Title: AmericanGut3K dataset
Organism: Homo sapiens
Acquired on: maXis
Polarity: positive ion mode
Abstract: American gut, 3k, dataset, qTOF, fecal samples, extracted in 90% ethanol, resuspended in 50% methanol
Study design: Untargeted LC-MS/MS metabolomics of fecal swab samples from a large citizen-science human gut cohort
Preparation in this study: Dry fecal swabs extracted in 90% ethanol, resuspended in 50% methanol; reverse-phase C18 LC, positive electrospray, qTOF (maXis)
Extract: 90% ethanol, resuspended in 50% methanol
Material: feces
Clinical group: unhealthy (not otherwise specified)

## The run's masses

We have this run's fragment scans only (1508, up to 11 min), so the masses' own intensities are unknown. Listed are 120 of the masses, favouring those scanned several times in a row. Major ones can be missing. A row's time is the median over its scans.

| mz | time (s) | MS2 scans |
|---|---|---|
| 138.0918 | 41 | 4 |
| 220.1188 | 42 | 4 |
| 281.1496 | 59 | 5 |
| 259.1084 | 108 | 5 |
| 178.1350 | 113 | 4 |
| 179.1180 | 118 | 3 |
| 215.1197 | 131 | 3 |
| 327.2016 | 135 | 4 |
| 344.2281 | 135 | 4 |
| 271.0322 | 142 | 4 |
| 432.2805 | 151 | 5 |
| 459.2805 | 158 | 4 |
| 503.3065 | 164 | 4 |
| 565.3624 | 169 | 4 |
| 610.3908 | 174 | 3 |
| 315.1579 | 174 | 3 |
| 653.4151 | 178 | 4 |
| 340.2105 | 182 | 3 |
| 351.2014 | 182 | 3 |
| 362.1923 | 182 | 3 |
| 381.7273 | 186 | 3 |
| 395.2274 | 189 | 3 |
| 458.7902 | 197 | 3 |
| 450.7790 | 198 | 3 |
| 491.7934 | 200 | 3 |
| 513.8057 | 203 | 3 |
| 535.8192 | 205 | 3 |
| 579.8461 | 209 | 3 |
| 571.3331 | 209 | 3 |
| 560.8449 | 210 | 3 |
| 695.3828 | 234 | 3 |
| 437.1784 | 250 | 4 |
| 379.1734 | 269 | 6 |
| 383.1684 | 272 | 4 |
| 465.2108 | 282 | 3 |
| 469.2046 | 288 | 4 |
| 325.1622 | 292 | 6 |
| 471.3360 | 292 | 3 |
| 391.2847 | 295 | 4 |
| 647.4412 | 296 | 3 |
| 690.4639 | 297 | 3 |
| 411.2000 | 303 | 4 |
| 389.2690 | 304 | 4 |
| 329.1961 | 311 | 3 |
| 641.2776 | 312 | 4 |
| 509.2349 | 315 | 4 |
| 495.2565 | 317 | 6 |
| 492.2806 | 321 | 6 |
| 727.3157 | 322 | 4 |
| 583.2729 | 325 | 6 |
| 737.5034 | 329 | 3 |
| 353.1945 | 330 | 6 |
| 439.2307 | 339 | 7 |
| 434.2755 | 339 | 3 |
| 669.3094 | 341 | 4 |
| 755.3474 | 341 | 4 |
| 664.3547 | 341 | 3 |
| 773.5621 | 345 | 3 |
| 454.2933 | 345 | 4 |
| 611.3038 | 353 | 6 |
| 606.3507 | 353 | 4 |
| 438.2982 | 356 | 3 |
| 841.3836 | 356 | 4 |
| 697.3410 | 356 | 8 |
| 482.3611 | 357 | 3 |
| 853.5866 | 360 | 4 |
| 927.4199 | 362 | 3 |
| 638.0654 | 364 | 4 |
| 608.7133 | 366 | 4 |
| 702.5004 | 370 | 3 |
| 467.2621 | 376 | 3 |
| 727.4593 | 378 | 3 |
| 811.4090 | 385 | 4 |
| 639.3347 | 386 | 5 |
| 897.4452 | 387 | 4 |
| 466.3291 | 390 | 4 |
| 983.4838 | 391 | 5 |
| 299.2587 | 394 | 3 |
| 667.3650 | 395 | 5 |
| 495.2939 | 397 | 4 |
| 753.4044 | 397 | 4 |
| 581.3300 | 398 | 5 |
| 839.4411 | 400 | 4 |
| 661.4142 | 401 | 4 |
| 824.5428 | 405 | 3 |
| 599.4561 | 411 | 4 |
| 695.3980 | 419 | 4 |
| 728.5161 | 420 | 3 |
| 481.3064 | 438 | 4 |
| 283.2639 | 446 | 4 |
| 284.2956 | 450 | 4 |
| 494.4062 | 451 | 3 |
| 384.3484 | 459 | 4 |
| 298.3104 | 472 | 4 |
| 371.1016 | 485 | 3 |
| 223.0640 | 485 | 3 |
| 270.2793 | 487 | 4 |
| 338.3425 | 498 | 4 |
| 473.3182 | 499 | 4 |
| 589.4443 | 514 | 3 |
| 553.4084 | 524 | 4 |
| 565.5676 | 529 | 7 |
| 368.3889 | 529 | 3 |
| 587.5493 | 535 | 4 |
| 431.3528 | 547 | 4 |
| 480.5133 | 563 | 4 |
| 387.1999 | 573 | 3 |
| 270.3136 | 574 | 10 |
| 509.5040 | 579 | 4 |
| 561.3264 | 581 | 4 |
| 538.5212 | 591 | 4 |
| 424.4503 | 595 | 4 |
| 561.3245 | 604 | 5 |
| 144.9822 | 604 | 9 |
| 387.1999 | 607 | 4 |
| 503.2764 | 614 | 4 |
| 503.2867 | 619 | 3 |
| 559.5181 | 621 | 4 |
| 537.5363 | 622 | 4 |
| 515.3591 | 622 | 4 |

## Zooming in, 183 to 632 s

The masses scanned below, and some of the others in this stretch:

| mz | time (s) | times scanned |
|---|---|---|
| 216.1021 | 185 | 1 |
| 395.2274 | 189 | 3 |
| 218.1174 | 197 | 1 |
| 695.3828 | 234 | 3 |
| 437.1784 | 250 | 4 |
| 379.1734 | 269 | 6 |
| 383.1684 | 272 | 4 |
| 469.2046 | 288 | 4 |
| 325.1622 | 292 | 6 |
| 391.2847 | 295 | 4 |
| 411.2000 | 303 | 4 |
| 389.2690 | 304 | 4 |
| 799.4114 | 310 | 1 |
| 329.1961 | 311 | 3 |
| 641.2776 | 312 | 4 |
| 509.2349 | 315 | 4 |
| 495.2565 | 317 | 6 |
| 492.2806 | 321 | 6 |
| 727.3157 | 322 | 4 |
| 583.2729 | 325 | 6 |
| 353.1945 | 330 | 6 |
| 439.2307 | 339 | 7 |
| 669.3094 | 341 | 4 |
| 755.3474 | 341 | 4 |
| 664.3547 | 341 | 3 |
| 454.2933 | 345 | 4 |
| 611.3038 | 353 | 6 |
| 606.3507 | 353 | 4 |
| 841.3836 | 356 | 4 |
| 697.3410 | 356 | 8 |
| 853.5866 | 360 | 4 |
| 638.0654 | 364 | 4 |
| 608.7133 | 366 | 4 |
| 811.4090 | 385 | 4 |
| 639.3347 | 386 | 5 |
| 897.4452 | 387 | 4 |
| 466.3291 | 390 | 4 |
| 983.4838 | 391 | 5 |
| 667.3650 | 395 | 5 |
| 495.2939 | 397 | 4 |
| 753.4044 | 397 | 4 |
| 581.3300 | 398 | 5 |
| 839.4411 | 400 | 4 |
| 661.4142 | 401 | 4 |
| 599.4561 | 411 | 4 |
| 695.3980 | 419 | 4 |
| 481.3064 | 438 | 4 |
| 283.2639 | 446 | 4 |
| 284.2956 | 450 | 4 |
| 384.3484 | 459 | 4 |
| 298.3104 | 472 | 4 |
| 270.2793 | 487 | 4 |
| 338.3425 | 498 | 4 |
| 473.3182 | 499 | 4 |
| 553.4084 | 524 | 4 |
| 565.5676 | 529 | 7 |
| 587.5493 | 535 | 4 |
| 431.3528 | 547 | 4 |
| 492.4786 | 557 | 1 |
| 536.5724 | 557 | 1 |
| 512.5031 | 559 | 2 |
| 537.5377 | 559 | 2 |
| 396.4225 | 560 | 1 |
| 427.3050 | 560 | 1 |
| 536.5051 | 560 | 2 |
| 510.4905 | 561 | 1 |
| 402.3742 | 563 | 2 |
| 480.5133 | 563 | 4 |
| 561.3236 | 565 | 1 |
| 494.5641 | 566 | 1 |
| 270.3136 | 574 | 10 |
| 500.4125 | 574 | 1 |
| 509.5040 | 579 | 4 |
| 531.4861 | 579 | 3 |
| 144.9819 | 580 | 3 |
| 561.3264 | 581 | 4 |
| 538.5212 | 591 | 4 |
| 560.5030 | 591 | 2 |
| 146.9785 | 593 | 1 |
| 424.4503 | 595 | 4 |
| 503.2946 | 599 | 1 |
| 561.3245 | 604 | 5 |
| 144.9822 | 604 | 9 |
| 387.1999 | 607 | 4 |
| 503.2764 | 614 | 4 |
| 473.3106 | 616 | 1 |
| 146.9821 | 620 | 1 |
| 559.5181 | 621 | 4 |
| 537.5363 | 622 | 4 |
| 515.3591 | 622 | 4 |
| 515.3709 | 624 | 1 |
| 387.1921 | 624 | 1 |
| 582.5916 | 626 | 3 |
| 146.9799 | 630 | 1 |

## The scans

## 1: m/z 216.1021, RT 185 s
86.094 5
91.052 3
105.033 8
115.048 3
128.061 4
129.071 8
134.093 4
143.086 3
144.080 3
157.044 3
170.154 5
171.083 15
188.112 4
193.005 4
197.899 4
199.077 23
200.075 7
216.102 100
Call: Likely formula C13H13NO2 ([M+H]+, ion C13H14NO2+).

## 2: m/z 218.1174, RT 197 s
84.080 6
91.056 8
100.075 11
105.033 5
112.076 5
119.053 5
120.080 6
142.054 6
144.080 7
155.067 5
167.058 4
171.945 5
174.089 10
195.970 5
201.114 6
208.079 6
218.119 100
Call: Composition C13H16NO2+; not identified further.

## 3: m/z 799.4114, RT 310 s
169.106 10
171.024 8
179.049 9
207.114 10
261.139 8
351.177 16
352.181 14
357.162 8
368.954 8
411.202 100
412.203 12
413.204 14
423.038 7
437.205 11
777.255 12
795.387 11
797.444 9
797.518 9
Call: Best ion formula, uncertain: C38H64NaO16+. This ion alone may not settle the call.
Peak formulas, by exact mass: m/z 179.049 C13H7O+; m/z 351.177 C17H28NaO6+; m/z 411.202 C21H31O8+

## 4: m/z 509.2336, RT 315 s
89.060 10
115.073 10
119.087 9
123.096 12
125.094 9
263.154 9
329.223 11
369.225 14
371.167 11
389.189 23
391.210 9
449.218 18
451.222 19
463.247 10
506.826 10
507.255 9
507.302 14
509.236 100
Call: Best ion formula, uncertain: C24H38NaO10+. This scan alone may not settle the call.

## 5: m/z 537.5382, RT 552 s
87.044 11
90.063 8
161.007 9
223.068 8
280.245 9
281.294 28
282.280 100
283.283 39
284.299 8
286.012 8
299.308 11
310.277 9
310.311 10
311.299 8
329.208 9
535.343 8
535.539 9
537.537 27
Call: Tentatively N-[2-(hexadecanoylamino)ethyl]hexadecanamide, CCCCCCCCCCCCCCCC(=O)NCCNC(=O)CCCCCCCCCCCCCCC or a related isomer (C34H68N2O2, [M+H]+). This scan alone may not settle the call.
Peak formulas, by exact mass: m/z 87.044 C4H7O2+; m/z 281.294 C18H37N2+; m/z 282.280 C18H36NO+; m/z 310.311 C20H40NO+; m/z 537.537 C34H69N2O2+ precursor

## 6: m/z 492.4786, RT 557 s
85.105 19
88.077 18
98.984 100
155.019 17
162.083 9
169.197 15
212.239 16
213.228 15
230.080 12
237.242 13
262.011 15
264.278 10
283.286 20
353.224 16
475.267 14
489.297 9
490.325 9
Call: Composition C32H62NO2+; not identified further. This scan alone may not settle the call. Much of the strong signal is not assigned to this ion.

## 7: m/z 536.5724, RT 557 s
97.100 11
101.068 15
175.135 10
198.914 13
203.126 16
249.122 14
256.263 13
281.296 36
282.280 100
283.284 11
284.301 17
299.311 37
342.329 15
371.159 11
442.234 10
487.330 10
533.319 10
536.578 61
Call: Best ion formula, uncertain: C36H74NO+. This scan alone may not settle the call.

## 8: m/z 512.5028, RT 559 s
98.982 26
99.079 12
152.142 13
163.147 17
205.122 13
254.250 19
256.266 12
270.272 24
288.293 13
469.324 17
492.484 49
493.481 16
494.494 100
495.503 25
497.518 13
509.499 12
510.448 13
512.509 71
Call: Low-mass fragments fit 163.147 C12H19+, 152.142 C10H18N+. No confident formula. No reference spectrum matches.

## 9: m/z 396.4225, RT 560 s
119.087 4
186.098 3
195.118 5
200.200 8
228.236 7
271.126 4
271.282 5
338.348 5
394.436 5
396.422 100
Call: Best ion formula, uncertain: C26H54NO+. This scan alone may not settle the call.

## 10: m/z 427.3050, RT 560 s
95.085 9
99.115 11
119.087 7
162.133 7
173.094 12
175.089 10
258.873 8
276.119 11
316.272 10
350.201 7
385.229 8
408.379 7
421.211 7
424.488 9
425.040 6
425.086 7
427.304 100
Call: Best ion formula, uncertain: C22H44NaO6+. This scan alone may not settle the call.

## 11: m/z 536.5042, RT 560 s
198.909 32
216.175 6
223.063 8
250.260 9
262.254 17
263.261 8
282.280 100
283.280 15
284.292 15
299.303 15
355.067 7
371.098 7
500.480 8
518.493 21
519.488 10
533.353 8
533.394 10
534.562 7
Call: Best ion formula, uncertain: C34H66NO3+.
Peak formulas, by exact mass: m/z 216.175 C15H22N+; m/z 282.280 C18H36NO+; m/z 284.292 C18H38NO+; m/z 500.480 C34H62NO+ loss of 2 H2O; m/z 518.493 C34H64NO2+ loss of H2O

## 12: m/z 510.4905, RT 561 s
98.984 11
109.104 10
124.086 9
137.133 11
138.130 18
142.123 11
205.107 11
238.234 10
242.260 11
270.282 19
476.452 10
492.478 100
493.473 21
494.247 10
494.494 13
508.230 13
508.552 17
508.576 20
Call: Composition C32H64NO3+; not identified further. This scan alone may not settle the call.

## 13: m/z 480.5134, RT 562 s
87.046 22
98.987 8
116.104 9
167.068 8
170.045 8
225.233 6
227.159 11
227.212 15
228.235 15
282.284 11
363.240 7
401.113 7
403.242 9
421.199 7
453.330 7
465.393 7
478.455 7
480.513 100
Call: Best ion formula, uncertain: C32H66NO+. This scan alone may not settle the call.

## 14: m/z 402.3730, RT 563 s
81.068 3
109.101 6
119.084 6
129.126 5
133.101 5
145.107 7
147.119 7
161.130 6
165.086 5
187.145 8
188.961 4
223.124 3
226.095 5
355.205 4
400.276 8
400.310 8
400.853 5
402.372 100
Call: Best ion formula, uncertain: C27H48NO+.

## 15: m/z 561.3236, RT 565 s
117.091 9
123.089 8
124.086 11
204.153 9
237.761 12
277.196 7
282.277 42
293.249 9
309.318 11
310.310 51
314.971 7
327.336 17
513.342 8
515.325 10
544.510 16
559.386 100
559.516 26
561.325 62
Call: Low-mass fragments fit 117.091 C6H13O2+. No confident formula. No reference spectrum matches.

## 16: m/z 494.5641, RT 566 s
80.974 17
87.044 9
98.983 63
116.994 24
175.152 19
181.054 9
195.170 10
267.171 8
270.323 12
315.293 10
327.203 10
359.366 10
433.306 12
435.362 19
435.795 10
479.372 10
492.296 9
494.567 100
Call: Best ion formula, uncertain: C34H72N+. This scan alone may not settle the call. Much of the strong signal is not assigned to this ion.

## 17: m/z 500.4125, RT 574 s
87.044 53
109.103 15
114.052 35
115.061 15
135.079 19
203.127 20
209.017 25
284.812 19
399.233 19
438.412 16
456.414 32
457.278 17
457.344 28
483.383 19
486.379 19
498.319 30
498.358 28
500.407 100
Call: Neutral losses: NH3 to 483.383. Low-mass fragments fit 87.044 C4H7O2+. No confident formula. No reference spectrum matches.

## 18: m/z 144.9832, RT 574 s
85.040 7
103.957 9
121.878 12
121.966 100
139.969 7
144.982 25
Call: Best ion formula, uncertain: C5H2N2NaS+. Much of the strong signal is not assigned to this ion.

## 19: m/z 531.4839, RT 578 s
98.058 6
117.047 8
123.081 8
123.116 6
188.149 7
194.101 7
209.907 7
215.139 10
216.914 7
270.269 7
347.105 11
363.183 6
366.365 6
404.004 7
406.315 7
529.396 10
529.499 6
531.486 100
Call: Composition C32H64N2NaO2+; not identified further. This ion alone may not settle the call.

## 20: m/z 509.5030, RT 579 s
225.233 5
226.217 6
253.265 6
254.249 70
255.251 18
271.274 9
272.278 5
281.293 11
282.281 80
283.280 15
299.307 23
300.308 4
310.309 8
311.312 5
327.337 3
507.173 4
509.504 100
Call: Best ion formula, uncertain: C32H65N2O2+. This scan alone may not settle the call.

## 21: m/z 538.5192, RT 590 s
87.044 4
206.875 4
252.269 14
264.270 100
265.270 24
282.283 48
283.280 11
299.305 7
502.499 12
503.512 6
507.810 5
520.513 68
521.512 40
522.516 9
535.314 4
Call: Composition C34H68NO3+; not identified further. This scan alone may not settle the call.

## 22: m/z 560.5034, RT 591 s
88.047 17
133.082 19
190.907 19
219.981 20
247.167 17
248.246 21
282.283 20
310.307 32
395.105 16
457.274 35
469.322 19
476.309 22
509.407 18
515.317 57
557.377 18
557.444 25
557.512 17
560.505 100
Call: Composition C36H66NO3+; not identified further. This scan alone may not settle the call.

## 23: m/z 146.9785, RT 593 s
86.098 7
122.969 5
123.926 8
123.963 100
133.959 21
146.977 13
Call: Reads as inorganic or metal-containing ion.

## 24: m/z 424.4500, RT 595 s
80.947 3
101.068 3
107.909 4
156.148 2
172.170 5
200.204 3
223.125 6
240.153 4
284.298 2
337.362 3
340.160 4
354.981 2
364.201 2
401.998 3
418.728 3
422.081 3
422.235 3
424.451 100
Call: Best ion formula, uncertain: C28H58NO+. This scan alone may not settle the call.

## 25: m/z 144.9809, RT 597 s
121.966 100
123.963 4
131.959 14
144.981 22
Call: Reads as inorganic or metal-containing ion.

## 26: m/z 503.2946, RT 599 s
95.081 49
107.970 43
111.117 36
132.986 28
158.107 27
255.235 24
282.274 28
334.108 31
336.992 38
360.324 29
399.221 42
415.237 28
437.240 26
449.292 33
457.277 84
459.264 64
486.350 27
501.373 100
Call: Low-mass fragments fit 111.117 C8H15+. No confident formula. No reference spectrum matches.

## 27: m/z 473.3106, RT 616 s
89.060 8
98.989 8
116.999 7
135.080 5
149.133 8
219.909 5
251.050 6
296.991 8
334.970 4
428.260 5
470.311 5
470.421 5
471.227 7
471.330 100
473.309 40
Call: Low-mass fragments fit 149.133 C11H17+, 89.060 C4H9O2+. No confident formula. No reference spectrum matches.

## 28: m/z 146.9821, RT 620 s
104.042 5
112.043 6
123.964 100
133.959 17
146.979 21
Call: Reads as inorganic or metal-containing ion.

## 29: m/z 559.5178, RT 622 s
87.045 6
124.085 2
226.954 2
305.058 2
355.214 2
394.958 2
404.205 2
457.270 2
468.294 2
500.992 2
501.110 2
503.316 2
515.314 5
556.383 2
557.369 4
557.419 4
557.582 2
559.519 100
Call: Best ion formula, uncertain: C34H68N2NaO2+. This ion alone may not settle the call.

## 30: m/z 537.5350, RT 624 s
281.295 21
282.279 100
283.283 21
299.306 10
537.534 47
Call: Tentatively N-[2-(hexadecanoylamino)ethyl]hexadecanamide, CCCCCCCCCCCCCCCC(=O)NCCNC(=O)CCCCCCCCCCCCCCC or a related isomer (C34H68N2O2, [M+H]+). Likely class: Fatty Acyls.
Peak formulas, by exact mass: m/z 281.295 C18H37N2+; m/z 282.279 C18H36NO+; m/z 299.306 C18H39N2O+; m/z 537.534 C34H69N2O2+ precursor

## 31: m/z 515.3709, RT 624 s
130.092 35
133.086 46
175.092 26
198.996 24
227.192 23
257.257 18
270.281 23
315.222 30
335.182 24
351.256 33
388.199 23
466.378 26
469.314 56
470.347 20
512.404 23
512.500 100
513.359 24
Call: Neutral losses: CH3NO to 470.347. Low-mass fragments fit 133.086 C6H13O3+. No confident formula. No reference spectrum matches.

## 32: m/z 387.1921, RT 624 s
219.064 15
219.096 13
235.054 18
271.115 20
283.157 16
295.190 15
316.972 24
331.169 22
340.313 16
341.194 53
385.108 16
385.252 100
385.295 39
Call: Best ion formula, uncertain: C21H27N2O5+. This scan alone may not settle the call.

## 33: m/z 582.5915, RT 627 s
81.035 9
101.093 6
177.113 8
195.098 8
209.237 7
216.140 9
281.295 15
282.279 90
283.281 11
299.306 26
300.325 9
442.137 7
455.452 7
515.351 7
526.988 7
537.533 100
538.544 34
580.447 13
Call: Tentatively N-[2-(hexadecanoylamino)ethyl]octadecanamide, CCCCCCCCCCCCCCCCCC(=O)NCCNC(=O)CCCCCCCCCCCCCCC or a related isomer (C36H72N2O2, [M+NH4]+). This scan alone may not settle the call.
Peak formulas, by exact mass: m/z 281.295 C18H37N2+; m/z 282.279 C18H36NO+; m/z 299.306 C18H39N2O+; m/z 300.325 C19H42NO+; m/z 537.533 C34H69N2O2+ loss of C2H7N

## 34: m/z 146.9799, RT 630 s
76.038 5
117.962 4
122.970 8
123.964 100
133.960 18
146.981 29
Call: Reads as inorganic or metal-containing ion.

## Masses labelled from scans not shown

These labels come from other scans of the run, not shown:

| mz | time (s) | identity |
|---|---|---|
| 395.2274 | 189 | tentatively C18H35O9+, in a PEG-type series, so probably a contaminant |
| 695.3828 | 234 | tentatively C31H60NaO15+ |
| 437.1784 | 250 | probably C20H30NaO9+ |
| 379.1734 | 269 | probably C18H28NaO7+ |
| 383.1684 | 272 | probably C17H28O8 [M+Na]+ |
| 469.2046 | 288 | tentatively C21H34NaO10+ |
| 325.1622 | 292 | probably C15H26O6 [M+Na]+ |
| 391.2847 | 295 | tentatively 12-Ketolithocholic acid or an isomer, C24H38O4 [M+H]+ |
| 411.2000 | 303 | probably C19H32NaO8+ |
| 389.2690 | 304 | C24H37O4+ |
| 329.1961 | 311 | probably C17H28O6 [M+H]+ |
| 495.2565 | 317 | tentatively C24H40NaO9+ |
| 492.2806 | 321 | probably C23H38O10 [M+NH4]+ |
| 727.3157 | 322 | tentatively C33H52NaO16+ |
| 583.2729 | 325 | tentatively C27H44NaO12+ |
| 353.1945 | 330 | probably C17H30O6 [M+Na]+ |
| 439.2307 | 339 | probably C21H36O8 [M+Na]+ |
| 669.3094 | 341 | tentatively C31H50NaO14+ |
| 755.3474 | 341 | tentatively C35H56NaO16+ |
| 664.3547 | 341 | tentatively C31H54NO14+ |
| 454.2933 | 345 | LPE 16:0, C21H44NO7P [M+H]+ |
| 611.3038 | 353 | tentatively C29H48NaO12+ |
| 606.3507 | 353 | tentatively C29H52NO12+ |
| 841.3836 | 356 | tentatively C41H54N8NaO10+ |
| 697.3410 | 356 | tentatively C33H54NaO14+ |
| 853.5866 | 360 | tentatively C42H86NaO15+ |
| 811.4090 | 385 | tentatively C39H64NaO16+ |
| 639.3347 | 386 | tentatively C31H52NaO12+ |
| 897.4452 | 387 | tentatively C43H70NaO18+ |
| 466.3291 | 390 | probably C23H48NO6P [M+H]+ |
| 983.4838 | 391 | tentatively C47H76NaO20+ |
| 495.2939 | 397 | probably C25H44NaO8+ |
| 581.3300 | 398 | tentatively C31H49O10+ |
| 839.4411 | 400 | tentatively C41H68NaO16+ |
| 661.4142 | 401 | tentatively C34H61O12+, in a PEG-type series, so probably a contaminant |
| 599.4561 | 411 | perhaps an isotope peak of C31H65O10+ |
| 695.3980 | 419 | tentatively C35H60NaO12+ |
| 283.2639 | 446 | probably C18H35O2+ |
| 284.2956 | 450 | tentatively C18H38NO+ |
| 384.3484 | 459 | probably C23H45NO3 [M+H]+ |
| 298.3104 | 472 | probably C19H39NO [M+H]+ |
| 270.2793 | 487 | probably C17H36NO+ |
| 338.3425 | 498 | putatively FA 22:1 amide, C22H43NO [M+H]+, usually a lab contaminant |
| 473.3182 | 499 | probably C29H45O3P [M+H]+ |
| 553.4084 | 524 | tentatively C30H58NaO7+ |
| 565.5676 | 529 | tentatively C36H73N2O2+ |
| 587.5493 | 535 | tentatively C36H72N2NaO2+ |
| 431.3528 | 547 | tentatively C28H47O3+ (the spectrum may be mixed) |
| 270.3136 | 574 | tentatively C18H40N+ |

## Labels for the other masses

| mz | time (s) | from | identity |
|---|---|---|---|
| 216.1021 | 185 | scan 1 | probably C13H13NO2 [M+H]+ |
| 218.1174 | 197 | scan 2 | probably C13H16NO2+ |
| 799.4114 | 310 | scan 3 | tentatively C38H64NaO16+ |
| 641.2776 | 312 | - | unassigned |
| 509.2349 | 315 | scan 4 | tentatively C24H38NaO10+ |
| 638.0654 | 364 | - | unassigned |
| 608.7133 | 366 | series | probably a PEG-type polymer or detergent, one of a series 44.026 Da apart in neutral mass |
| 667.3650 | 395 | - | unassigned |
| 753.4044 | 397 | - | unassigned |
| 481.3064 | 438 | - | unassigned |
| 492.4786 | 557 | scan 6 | probably C32H62NO2+ (the spectrum may be mixed) |
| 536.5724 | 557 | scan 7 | tentatively C36H74NO+ |
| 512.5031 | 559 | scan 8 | unassigned |
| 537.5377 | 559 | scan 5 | tentatively N-[2-(hexadecanoylamino)ethyl]hexadecanamide or an isomer, C34H68N2O2 [M+H]+, usually a lab contaminant |
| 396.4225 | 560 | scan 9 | tentatively C26H54NO+ |
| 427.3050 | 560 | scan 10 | tentatively C22H44NaO6+ |
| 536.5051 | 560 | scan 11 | tentatively C34H66NO3+ |
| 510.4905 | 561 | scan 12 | probably C32H64NO3+ |
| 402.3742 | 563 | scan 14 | tentatively C27H48NO+ |
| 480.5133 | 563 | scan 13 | tentatively C32H66NO+ |
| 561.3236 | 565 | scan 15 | unassigned |
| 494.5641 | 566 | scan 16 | tentatively C34H72N+ (the spectrum may be mixed) |
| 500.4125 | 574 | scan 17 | unassigned |
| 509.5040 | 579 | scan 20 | tentatively C32H65N2O2+ |
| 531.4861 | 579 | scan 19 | probably C32H64N2NaO2+ |
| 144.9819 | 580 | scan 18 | tentatively C5H2N2NaS+ (the spectrum may be mixed) |
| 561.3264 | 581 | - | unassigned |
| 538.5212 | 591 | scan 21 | probably C34H68NO3+ |
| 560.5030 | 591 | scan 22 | probably C36H66NO3+ |
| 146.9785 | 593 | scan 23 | probably an inorganic or metal-containing ion |
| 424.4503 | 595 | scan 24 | tentatively C28H58NO+ |
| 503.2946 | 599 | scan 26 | unassigned |
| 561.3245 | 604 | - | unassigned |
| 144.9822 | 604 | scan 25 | probably an inorganic or metal-containing ion |
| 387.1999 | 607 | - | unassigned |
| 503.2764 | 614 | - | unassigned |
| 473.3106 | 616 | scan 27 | unassigned |
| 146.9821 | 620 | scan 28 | probably an inorganic or metal-containing ion |
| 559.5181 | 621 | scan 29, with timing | probably [M+Na]+ of the molecule that gives 537.5363 (tentatively N-[2-(hexadecanoylamino)ethyl]hexadecanamide or an isomer), usually a lab contaminant |
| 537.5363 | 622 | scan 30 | tentatively N-[2-(hexadecanoylamino)ethyl]hexadecanamide or an isomer, C34H68N2O2 [M+H]+, usually a lab contaminant |
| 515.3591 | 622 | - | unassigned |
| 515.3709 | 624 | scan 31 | unassigned |
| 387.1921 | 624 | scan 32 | tentatively C21H27N2O5+ |
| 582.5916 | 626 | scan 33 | tentatively N-[2-(hexadecanoylamino)ethyl]octadecanamide or an isomer, C36H72N2O2 [M+NH4]+, usually a lab contaminant |
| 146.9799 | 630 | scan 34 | probably an inorganic or metal-containing ion |

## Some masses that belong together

- At 622 s, 2 masses probably come from one molecule, tentatively N-[2-(hexadecanoylamino)ethyl]hexadecanamide or an isomer (C34H68N2O2), usually a lab contaminant: 537.5363 [M+H]+ and 559.5181 [M+Na]+.